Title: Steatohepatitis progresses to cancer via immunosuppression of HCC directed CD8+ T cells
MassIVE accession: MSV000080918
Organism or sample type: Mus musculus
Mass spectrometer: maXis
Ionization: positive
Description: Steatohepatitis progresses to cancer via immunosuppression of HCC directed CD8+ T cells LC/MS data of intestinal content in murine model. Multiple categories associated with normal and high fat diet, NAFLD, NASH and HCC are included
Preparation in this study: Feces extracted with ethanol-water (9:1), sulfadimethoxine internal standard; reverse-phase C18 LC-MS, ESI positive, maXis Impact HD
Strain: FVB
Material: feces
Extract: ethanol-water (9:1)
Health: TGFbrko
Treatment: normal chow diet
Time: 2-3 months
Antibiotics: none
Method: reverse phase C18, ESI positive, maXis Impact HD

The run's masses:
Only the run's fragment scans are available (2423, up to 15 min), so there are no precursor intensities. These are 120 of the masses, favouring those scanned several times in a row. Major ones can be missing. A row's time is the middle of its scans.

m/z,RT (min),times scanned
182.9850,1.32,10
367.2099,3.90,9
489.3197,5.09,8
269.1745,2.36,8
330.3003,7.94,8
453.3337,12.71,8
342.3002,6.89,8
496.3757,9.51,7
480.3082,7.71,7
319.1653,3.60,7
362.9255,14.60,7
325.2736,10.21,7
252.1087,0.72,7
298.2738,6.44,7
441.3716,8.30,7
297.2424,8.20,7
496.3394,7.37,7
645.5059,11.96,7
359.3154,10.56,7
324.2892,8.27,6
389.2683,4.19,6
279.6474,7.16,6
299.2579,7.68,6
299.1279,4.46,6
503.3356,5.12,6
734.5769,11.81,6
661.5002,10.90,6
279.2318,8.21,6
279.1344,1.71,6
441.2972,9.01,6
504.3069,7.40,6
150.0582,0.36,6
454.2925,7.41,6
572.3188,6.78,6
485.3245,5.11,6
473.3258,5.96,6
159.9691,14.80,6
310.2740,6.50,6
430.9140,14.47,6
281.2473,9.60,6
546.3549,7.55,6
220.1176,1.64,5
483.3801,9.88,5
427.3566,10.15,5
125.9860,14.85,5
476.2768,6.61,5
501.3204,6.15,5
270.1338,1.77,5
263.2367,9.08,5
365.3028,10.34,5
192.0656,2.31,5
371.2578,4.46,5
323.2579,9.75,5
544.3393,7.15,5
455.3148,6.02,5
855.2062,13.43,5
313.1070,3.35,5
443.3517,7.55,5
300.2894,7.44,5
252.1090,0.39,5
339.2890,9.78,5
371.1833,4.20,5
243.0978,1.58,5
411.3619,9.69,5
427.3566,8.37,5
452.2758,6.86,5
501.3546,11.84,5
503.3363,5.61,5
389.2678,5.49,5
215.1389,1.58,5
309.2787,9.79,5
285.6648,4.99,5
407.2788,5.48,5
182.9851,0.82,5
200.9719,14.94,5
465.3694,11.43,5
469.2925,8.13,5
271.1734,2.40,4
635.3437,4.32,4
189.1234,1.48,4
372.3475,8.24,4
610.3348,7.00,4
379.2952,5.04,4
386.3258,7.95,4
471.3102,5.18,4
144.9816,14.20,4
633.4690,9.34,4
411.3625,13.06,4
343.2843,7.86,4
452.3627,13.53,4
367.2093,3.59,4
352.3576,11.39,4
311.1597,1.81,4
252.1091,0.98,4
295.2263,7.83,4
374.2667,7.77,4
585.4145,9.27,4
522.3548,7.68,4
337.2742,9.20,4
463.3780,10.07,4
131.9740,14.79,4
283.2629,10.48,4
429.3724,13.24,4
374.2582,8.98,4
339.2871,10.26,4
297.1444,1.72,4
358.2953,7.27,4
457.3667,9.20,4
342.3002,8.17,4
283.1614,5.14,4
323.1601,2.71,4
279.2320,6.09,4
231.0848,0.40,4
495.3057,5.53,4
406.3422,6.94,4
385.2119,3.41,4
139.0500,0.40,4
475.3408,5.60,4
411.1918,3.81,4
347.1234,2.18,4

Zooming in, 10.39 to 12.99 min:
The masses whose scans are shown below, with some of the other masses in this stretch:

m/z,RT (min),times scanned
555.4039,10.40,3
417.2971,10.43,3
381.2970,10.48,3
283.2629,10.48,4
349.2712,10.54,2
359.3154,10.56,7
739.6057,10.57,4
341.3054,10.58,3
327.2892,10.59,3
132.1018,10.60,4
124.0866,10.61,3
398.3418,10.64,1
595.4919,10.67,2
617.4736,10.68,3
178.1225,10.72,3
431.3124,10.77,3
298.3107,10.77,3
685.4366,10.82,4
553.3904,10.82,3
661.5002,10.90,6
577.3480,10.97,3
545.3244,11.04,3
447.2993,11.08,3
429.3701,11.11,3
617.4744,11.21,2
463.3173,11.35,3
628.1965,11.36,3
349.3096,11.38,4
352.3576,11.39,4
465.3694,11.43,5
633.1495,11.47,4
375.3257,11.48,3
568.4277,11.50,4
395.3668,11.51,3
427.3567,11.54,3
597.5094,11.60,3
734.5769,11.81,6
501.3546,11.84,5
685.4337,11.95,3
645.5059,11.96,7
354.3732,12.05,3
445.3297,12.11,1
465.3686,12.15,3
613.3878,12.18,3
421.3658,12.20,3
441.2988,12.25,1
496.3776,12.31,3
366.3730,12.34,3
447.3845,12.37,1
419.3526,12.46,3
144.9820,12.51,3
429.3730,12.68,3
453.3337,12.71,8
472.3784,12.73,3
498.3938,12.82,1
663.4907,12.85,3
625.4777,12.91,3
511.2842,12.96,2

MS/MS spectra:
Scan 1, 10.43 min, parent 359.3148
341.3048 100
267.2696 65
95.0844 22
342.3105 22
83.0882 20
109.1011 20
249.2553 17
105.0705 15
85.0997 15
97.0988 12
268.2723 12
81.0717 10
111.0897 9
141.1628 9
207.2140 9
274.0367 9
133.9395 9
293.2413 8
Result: The ion is C21H43O4+. This scan alone may not settle the call.

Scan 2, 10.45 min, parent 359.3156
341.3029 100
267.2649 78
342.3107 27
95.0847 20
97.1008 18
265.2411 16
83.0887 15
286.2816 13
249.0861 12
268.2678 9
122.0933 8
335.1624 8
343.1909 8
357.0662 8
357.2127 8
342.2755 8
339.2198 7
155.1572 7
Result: The ion is C21H43O4+. This scan alone may not settle the call.
Peaks:
  95.0847 = C7H11+
  97.1008 = C7H13+
  341.3029 = C21H41O3+ (H2O lost)

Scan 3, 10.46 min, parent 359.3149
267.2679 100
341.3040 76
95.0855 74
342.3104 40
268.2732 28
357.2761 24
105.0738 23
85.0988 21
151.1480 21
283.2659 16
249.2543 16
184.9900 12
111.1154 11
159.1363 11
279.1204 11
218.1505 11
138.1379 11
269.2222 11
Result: The ion is C21H43O4+. This scan alone may not settle the call.

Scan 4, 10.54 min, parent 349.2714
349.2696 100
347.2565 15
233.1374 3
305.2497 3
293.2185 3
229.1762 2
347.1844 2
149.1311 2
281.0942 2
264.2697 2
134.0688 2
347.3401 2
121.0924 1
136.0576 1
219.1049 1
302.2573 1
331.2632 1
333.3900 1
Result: The ion is C20H38NaO3+. Another ion of the same compound would help confirm this.

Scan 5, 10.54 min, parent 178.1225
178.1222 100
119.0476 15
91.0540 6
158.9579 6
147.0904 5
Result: The ion is C11H16NO+.

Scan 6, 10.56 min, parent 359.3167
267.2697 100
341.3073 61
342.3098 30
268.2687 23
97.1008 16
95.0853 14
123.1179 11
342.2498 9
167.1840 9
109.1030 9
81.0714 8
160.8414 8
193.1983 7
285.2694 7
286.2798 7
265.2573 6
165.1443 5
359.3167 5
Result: The ion is C21H43O4+. This scan alone may not settle the call.

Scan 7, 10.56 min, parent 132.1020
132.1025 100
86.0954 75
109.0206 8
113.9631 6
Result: Ion C6H14NO2+, likely [M+H]+ of C6H13NO2; structure open. Likely class: Carboxylic acids and derivatives. This scan alone may not settle the call.
Possible structures for C6H13NO2 [M+H]+ (probability):
  27% Isoleucine, CCC(C)C(N)C(=O)O
  4% Leucine, CC(C)CC(N)C(=O)O
  69% other
Peaks:
  86.0954 = C5H12N+ (CH2O2 lost)
  132.1025 = C6H14NO2+ (precursor)

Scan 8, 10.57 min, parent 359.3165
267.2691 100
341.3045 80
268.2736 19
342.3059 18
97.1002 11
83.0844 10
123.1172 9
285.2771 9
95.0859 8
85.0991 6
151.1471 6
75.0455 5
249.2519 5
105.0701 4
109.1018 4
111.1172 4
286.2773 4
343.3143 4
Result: The ion is C21H43O4+. This scan alone may not settle the call.

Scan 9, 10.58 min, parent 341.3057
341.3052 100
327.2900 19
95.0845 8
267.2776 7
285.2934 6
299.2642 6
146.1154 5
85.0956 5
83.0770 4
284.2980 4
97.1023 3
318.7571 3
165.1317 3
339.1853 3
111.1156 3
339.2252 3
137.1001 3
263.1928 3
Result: Ion formula probably C21H41O3+.

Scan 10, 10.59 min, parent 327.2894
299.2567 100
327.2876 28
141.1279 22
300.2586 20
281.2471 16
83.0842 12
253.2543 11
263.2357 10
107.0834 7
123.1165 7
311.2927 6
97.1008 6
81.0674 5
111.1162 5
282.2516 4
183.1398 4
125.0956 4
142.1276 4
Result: Ion formula probably C20H39O3+. This scan alone may not settle the call.
Peaks:
  97.1008 = C7H13+
  111.1162 = C8H15+
  123.1165 = C9H15+
  141.1279 = C9H17O+
  263.2357 = C18H31O+
  281.2471 = C18H33O2+ (C2H6O lost)
  299.2567 = C18H35O3+ (C2H4 lost)
  327.2876 = C20H39O3+ (precursor)

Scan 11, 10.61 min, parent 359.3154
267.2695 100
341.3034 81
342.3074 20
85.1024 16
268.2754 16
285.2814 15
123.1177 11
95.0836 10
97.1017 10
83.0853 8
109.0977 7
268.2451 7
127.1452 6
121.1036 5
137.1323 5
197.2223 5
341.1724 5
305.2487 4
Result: The ion is C21H43O4+. This scan alone may not settle the call.

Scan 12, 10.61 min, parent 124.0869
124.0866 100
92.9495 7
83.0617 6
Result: The ion is C6H10N3+. This scan alone may not settle the call.

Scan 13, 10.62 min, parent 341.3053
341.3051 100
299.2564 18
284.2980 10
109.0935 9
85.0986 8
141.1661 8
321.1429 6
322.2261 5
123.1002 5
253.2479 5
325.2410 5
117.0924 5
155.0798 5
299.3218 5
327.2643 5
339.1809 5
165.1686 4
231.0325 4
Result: Ion formula probably C21H41O3+.

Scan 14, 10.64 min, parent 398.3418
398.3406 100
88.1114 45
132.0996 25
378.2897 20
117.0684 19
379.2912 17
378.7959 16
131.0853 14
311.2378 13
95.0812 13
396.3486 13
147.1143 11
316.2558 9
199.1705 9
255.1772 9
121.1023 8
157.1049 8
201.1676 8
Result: Ion formula probably C27H44NO+.

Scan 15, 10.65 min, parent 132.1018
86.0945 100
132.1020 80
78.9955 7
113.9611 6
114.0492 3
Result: The ion is C6H14NO2+.

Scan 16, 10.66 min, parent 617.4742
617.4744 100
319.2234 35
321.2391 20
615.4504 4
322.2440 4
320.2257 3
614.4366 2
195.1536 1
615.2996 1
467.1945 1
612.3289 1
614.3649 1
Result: Ion C36H66NaO6+, likely [M+Na]+ of C36H66O6; structure open.
Peaks:
  319.2234 = C18H32NaO3+
  321.2391 = C18H34NaO3+
  617.4744 = C36H66NaO6+ (precursor)

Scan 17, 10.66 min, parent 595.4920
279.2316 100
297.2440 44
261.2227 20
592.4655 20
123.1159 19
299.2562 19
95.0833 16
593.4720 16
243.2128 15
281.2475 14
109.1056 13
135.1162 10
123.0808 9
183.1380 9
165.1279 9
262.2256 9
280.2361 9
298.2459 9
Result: Appears at about the same time as scan 16, and the two masses fit one molecule, C36H66O6, as [M+Na]+ there and [M+H]+ here. So this ion is probably C36H67O6+.
Peaks:
  123.0808 = C8H11O+
  123.1159 = C9H15+
  135.1162 = C10H15+
  165.1279 = C11H17O+
  183.1380 = C11H19O2+
  279.2316 = C18H31O2+
  281.2475 = C18H33O2+
  299.2562 = C18H35O3+

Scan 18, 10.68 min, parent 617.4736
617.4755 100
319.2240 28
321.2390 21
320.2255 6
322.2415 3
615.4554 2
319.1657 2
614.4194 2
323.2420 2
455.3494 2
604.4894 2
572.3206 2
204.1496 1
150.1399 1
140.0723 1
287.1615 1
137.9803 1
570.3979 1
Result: Ion C36H66NaO6+, likely [M+Na]+ of C36H66O6; structure open.
Peaks:
  287.1615 = C16H24NaO3+
  319.2240 = C18H32NaO3+
  321.2390 = C18H34NaO3+
  455.3494 = C28H48NaO3+
  617.4755 = C36H66NaO6+ (precursor)

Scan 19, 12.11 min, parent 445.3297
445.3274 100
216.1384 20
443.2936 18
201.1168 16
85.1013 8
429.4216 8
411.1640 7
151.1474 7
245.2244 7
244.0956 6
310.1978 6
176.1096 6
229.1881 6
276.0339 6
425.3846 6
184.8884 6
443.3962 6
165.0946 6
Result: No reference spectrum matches. Formula: undetermined. Low-mass fragments fit 151.1474 C11H19+, 85.1013 C6H13+.

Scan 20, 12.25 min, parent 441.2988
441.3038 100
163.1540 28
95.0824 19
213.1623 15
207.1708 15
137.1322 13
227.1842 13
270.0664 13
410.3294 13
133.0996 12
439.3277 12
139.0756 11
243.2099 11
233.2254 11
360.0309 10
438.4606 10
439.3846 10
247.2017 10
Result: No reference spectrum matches. Formula: undetermined. Low-mass fragments fit 139.0756 C8H11O2+, 137.1322 C10H17+.

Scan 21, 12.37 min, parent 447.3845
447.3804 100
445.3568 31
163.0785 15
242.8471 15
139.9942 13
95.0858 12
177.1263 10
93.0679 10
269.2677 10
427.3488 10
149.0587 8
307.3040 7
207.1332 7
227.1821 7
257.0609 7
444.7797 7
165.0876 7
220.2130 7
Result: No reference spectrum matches. Formula: undetermined. Low-mass fragments fit 95.0858 C7H11+.

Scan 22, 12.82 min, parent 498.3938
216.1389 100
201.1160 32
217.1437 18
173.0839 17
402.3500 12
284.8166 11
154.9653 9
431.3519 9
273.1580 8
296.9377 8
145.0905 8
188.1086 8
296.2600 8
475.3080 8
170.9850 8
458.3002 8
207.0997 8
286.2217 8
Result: Ion formula probably C32H52NO3+.
Peaks:
  173.0839 = C11H11NO+•
  216.1389 = C14H18NO+
  402.3500 = C27H46O2+•
  431.3519 = C28H47O3+ (C4H5N lost)

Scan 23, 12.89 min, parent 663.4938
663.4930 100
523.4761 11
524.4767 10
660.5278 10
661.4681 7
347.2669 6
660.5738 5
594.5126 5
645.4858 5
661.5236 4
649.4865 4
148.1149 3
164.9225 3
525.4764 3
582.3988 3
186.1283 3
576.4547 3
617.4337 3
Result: The ion is C36H72O8P+. This scan alone may not settle the call.

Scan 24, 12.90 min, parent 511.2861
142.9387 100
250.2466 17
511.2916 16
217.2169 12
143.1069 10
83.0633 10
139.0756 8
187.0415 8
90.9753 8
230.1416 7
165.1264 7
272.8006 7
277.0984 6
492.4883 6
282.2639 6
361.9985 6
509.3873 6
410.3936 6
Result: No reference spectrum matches. Formula: undetermined. Low-mass fragments fit 143.1069 C8H15O2+, 139.0756 C8H11O2+.

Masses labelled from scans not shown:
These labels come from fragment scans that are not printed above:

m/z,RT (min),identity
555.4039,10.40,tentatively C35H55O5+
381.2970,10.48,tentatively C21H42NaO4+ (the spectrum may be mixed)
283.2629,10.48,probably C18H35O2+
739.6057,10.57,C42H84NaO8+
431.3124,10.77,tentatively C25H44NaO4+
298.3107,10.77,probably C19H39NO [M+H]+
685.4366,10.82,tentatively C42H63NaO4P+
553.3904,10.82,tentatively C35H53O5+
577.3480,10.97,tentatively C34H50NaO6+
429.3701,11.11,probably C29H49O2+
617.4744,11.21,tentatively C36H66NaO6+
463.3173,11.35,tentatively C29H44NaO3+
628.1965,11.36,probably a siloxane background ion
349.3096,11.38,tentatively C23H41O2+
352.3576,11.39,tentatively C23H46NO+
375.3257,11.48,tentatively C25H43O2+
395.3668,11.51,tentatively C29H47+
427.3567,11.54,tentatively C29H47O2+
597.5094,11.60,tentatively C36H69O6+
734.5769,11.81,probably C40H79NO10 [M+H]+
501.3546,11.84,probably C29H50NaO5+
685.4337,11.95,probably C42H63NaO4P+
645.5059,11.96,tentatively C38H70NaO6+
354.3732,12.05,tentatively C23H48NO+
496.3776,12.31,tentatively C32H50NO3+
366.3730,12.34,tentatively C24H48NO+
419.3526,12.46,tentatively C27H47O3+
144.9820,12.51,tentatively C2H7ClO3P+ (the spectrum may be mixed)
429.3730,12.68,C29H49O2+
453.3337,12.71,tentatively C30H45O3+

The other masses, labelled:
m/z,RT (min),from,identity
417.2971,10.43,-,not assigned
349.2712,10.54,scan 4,probably C20H38NaO3+
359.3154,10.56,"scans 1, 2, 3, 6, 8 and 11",probably C21H43O4+
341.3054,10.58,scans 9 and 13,tentatively C21H41O3+
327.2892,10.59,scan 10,tentatively C20H39O3+
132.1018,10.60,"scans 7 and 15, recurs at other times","probably C6H13NO2 [M+H]+ (perhaps background, or a peak's tail)"
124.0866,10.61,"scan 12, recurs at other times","probably C6H10N3+ (perhaps background, or a peak's tail)"
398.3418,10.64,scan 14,tentatively C27H44NO+
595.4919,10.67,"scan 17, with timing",probably [M+H]+ of the molecule that gives 617.4736 (C36H66O6)
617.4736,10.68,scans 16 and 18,probably C36H66O6 [M+Na]+
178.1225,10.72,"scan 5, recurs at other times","probably C11H16NO+ (perhaps background, or a peak's tail)"
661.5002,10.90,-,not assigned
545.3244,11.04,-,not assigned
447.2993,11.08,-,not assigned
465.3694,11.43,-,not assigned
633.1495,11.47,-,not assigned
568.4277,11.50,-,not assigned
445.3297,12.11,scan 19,not assigned
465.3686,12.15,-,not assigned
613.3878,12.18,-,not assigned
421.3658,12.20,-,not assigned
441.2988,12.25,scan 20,not assigned
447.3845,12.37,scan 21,not assigned
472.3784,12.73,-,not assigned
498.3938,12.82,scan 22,tentatively C32H52NO3+
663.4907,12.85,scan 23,probably C36H72O8P+
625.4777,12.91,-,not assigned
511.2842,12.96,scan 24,not assigned

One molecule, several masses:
- At 10.68 min, 2 masses probably come from one molecule, C36H66O6: 617.4736 [M+Na]+ and 595.4919 [M+H]+.